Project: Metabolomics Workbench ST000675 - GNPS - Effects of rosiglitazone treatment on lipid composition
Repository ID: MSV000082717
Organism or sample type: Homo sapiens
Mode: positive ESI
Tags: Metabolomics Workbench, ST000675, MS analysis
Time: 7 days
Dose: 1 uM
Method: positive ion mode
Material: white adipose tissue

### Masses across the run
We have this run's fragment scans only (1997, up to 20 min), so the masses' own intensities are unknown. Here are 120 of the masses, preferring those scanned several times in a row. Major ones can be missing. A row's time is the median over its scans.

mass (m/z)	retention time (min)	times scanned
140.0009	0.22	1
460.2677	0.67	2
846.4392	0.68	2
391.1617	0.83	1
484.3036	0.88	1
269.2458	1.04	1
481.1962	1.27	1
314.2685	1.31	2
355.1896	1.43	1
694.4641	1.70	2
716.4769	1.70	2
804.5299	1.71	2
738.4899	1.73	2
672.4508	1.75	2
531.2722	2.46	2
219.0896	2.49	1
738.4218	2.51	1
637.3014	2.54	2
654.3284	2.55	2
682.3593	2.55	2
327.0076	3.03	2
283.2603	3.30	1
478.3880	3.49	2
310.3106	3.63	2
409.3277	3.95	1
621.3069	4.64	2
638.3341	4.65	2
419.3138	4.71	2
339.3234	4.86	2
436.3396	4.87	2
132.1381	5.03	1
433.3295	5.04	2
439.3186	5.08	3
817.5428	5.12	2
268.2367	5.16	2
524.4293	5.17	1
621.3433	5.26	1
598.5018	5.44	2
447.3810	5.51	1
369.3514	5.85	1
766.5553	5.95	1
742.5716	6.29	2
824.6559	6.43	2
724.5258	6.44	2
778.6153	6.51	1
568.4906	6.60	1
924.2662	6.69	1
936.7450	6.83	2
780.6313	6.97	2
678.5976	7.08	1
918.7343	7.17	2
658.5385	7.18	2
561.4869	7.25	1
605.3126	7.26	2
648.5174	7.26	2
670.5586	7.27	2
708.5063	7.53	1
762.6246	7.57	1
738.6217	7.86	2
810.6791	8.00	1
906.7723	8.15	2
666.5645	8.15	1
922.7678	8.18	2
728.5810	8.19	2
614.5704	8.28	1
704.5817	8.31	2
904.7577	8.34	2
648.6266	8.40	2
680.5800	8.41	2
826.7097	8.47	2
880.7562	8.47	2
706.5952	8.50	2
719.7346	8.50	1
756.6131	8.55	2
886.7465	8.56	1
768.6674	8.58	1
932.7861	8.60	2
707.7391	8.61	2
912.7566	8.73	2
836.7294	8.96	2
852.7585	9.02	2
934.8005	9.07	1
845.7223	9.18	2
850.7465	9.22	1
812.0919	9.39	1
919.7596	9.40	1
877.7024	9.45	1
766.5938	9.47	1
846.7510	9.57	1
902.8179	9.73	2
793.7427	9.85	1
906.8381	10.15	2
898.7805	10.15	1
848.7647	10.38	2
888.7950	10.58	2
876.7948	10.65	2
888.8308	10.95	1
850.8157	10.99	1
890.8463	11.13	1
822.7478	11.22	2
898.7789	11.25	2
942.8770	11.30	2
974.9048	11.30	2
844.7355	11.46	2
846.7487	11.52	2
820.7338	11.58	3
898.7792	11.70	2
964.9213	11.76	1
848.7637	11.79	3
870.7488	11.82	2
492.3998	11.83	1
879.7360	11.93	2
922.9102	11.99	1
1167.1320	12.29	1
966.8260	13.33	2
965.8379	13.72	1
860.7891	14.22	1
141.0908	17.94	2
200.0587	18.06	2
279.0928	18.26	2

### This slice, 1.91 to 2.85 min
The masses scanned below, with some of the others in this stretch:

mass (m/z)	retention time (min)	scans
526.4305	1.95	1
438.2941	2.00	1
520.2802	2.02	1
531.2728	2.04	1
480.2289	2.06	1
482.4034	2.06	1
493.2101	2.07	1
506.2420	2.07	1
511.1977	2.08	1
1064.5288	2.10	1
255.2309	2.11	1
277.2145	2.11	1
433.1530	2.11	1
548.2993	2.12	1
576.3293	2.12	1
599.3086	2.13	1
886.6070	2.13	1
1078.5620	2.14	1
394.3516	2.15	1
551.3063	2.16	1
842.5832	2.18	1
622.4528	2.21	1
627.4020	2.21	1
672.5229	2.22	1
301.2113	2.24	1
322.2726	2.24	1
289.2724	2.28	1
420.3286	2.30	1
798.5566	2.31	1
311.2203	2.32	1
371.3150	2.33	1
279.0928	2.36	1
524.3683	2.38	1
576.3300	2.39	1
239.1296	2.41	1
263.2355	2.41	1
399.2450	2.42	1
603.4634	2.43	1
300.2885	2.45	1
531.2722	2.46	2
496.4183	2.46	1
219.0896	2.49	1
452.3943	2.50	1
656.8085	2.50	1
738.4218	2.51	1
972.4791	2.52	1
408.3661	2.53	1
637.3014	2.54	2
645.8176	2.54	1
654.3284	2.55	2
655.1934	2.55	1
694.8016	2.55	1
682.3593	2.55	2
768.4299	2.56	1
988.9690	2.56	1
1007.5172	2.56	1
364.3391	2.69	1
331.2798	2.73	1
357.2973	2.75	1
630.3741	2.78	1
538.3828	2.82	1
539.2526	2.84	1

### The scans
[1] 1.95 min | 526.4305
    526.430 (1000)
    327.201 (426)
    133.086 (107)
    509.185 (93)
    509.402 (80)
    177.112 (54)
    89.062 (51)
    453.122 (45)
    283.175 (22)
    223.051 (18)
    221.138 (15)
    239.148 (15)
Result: Likely formula C27H56O8 ([M+NH4]+, ion C27H60NO8+).

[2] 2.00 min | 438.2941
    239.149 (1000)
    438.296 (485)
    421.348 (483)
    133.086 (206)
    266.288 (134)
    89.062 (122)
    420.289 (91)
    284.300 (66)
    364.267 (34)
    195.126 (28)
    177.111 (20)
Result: Tentative composition C21H45NO6P+.

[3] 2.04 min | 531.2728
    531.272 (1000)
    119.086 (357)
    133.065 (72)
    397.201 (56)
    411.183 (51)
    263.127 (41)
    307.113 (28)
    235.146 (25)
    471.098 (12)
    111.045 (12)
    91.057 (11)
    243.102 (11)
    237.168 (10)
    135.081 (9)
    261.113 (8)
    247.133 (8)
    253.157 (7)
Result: Tentative composition C33H39O6+. This ion alone may not settle the call.

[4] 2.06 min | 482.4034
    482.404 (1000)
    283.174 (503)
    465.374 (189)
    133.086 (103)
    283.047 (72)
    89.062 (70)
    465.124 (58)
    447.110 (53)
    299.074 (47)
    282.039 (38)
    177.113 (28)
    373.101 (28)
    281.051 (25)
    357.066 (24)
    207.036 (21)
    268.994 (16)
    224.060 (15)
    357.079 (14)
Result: Tentative composition C25H56NO7+. The call may need more than this one scan.
Candidates for C25H52O7 [M+NH4]+, with the chance of each:
  CCCCCCCCCCCCCOCCOCCOCCOCCOCCOCCO, p=14%
  CCCCCCCCCCCC(C)OCCOCCOCCOCCOCCOCCO (in silico), p=5%
  something else, p=81%

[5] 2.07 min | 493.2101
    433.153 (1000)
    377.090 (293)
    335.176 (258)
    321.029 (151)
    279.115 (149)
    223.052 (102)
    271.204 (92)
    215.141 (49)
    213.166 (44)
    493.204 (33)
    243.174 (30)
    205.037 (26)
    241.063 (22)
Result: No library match. Ranked ion formulas (unconfirmed): C31H29N2O4+, score 0.09.

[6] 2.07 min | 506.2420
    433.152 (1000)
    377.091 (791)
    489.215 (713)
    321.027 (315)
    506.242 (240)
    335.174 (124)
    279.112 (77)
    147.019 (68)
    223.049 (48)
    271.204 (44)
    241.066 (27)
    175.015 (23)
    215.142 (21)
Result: Fragments: 489.215 C23H39O7P2+, 433.152 C19H31O7P2+, 377.091 C15H23O7P2+, 321.027 C11H15O7P2+. Likely formula C23H38O7P2 ([M+NH4]+, ion C23H42NO7P2+).
Candidates for C23H38O7P2 [M+NH4]+, with the chance of each:
  CC(C)(C)c1cc(C(C)(C)C)c(OP2OCC3(CO2)COP(=O)(O)OC3)c(C(C)(C)C)c1 (in silico), p=18%
  something else, p=82%

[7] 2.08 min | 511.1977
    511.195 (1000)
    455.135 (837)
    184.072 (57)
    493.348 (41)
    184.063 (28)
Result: Comes out with scan 6, and together they fit one molecule, C23H38O7P2, as [M+NH4]+ there and [M+Na]+ here. So this ion is probably C23H38NaO7P2+.

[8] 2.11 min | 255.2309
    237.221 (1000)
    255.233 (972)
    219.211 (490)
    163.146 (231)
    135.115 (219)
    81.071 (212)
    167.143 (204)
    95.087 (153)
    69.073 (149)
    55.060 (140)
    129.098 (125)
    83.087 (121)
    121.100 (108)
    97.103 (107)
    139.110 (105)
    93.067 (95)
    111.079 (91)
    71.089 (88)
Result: Ion formula C16H31O2+; adduct and structure open.

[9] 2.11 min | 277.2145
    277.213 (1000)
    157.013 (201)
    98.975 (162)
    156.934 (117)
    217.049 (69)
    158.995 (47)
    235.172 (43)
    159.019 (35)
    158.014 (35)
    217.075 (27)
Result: Ion formula C16H30NaO2+; adduct and structure open. This ion alone may not settle the call.

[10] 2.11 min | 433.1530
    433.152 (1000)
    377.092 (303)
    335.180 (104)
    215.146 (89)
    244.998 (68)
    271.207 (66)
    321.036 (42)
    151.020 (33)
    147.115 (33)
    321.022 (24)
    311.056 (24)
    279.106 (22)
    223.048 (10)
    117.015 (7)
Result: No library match. No formula scored well. Mass differences fit C4H8 to 377.092, H3PO4 to 335.180.

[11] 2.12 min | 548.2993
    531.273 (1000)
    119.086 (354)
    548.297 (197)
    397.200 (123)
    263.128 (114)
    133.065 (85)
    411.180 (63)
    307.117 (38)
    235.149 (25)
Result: Fragment formulas: 531.273 C33H39O6+, 411.180 C24H27O6+, 397.200 C24H29O5+, 263.128 C15H19O4+, 133.065 C9H9O+, 119.086 C9H11+. Likely formula C33H38O6 ([M+NH4]+, ion C33H42NO6+).

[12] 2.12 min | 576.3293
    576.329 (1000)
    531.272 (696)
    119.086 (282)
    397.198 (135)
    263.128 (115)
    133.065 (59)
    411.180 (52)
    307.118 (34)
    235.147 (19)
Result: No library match. Ranked ion formulas (unconfirmed): C35H46NO6+, score 0.16. Mass differences fit C2H7N to 531.272. Fragments with one fitting formula: 119.086 C9H11+.

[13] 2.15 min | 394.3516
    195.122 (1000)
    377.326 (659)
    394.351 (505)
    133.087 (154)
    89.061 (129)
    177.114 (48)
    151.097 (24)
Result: Likely formula C21H44O5 ([M+NH4]+, ion C21H48NO5+).
Candidates for C21H44O5 [M+NH4]+, with the chance of each:
  2-[2-[2-(2-tridecoxyethoxy)ethoxy]ethoxy]ethanol, CCCCCCCCCCCCCOCCOCCOCCOCCO, p=26%
  2-[2-[2-[2-(11-methyldodecoxy)ethoxy]ethoxy]ethoxy]ethanol, CC(C)CCCCCCCCCCOCCOCCOCCOCCO, p=3%
  something else, p=71%

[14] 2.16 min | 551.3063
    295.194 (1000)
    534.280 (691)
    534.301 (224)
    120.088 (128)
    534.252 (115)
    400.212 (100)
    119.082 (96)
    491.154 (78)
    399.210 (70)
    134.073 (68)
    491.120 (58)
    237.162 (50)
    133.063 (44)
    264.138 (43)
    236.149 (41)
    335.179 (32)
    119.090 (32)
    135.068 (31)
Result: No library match. Ranked ion formulas (unconfirmed): C28H47N4O3S2+, score 0.15; C27H43N4O8+, score 0.09. Mass differences fit NH3 to 534.280.

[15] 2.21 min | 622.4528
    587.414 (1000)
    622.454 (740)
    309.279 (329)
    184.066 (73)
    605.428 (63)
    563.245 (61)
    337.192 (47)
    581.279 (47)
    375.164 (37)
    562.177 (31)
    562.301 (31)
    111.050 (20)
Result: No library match. Ranked ion formulas (unconfirmed): C32H64NO10+, score 0.28.

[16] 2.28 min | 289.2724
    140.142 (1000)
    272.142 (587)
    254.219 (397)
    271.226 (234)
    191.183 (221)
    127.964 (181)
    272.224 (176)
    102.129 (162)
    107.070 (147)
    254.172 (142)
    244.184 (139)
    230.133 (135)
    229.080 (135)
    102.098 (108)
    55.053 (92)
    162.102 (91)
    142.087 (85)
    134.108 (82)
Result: Tentative composition C17H37O3+. This ion alone may not settle the call.

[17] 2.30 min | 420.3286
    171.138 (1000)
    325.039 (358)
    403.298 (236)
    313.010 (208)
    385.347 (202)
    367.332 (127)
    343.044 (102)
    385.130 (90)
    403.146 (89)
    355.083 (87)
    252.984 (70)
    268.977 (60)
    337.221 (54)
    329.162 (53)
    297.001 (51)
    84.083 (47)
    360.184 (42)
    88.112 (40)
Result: [M+NH4]+ of C22H42O6; probably Triethylene glycol bis(2-ethylhexanoate), CCCCC(CC)C(=O)OCCOCCOCCOC(=O)C(CC)CCCC or a near isomer.

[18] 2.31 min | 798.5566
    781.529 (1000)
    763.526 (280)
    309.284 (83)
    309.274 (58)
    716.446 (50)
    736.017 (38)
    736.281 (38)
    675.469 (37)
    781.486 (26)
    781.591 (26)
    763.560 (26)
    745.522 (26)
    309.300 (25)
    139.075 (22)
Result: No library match. No formula scored well. Mass differences fit NH3 to 781.529, H2O + NH3 to 763.526.

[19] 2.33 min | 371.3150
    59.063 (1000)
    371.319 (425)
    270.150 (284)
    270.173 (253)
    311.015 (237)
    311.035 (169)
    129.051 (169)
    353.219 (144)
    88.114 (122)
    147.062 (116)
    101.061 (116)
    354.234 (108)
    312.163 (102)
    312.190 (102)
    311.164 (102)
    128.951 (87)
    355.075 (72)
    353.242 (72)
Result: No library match. No formula scored well. Fragments with one fitting formula: 101.061 C5H9O2+.

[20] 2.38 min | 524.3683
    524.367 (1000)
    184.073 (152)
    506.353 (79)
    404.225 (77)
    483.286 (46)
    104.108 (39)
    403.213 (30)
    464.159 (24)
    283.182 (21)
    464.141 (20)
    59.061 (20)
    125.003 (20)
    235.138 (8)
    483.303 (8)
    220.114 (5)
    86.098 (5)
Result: Fragment formulas: 184.073 C5H15NO4P+, 104.108 C5H14NO+. [M+H]+ of LPC 18:0, C26H54NO7P (rule-based lipid annotation).

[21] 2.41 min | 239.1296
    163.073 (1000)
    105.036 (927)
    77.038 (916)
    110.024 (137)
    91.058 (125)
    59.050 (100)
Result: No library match. No formula scored well. Fragments with one fitting formula: 59.050 C3H7O+.

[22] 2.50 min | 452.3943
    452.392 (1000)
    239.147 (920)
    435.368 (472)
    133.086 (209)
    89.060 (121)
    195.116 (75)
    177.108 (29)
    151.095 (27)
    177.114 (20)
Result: Likely formula C24H50O6 ([M+NH4]+, ion C24H54NO6+). Class: Organooxygen compounds.
Candidates for C24H50O6 [M+NH4]+, with the chance of each:
  CCCCCCCCCCCCCCOCCOCCOCCOCCOCCO, p=43%
  CCCCCCCCCCCCC(C)OCCOCCOCCOCCOCCO (in silico), p=5%
  something else, p=52%

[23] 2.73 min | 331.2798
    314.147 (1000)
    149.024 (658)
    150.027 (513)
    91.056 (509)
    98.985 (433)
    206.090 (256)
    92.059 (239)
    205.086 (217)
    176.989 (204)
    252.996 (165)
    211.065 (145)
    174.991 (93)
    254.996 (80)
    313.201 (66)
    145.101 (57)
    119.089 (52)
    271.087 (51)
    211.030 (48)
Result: Ion formula C19H39O4+; adduct and structure open.

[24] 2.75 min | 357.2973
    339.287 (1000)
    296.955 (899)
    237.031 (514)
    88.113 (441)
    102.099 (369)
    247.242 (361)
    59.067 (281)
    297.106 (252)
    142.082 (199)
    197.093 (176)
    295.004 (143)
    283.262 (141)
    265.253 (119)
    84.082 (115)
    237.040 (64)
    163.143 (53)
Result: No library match. No formula scored well. Mass differences fit H2O to 339.287. Fragments with one fitting formula: 88.113 C5H14N+, 84.082 C5H10N+.

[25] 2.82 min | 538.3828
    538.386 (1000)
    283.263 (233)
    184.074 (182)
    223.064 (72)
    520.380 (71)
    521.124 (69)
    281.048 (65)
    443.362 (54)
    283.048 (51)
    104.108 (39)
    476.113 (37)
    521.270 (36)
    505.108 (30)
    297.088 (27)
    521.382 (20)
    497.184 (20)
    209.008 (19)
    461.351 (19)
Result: lysophosphatidylcholine; LPC 19:0; C27H56NO7P; [M+H]+. The spectrum gives chain length, not branching or attachment site.

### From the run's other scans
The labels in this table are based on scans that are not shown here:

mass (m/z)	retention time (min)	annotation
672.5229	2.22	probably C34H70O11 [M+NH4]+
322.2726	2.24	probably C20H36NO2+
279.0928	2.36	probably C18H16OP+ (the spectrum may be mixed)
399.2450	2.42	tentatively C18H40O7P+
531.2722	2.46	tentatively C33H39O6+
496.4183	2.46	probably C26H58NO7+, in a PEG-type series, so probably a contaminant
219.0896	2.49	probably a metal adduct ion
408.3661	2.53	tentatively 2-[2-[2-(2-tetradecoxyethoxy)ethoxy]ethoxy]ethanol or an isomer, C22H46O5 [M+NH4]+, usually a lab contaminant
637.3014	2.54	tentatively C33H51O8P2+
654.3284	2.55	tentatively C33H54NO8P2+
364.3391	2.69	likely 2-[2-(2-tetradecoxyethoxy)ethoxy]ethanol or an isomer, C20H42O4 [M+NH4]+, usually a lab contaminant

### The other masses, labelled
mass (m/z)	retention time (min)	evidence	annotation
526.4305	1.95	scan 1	probably C27H56O8 [M+NH4]+
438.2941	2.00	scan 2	tentatively C21H45NO6P+
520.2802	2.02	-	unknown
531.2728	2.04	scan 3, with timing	probably [M+H]+ of the molecule that gives 548.2993 (C33H38O6)
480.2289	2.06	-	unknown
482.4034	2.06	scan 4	tentatively C25H56NO7+
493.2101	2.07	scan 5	unknown
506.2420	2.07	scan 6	probably C23H38O7P2 [M+NH4]+
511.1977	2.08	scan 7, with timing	probably [M+Na]+ of the molecule that gives 506.2420 (C23H38O7P2)
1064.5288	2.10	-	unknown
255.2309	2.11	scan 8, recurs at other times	C16H31O2+ (perhaps background, or a peak's tail)
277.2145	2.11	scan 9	probably C16H30NaO2+
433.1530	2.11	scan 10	unknown
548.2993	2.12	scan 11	probably C33H38O6 [M+NH4]+
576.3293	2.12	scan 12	unknown
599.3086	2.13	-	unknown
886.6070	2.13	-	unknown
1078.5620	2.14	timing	probably [2M+NH4]+ of the molecule that gives 548.2993 (C33H38O6)
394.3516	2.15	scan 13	probably C21H44O5 [M+NH4]+
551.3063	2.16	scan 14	unknown
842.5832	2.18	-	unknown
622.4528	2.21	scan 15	unknown
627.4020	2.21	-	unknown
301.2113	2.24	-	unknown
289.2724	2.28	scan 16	tentatively C17H37O3+
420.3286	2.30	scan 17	likely Triethylene glycol bis(2-ethylhexanoate) or an isomer, C22H42O6 [M+NH4]+, usually a lab contaminant
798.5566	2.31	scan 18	unknown
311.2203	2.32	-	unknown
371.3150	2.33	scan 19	unknown
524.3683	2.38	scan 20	LPC 18:0, C26H54NO7P [M+H]+
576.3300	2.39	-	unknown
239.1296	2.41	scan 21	unknown
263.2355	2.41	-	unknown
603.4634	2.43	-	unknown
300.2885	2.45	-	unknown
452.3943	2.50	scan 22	probably C24H50O6 [M+NH4]+, in a PEG-type series, so probably a contaminant
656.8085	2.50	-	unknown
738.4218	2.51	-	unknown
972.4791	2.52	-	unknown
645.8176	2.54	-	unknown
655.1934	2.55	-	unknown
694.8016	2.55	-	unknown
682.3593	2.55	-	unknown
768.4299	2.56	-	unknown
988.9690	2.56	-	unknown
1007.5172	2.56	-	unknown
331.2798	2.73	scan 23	probably C19H39O4+
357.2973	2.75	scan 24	unknown
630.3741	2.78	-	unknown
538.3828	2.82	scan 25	LPC 19:0, C27H56NO7P [M+H]+
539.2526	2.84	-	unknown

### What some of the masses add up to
- At 2.07 min, 2 masses probably come from one molecule, C23H38O7P2: 506.2420 [M+NH4]+ and 511.1977 [M+Na]+.
- At 2.12 min, 3 masses probably come from one molecule, C33H38O6: 548.2993 [M+NH4]+, 531.2728 [M+H]+ and 1078.5620 [2M+NH4]+.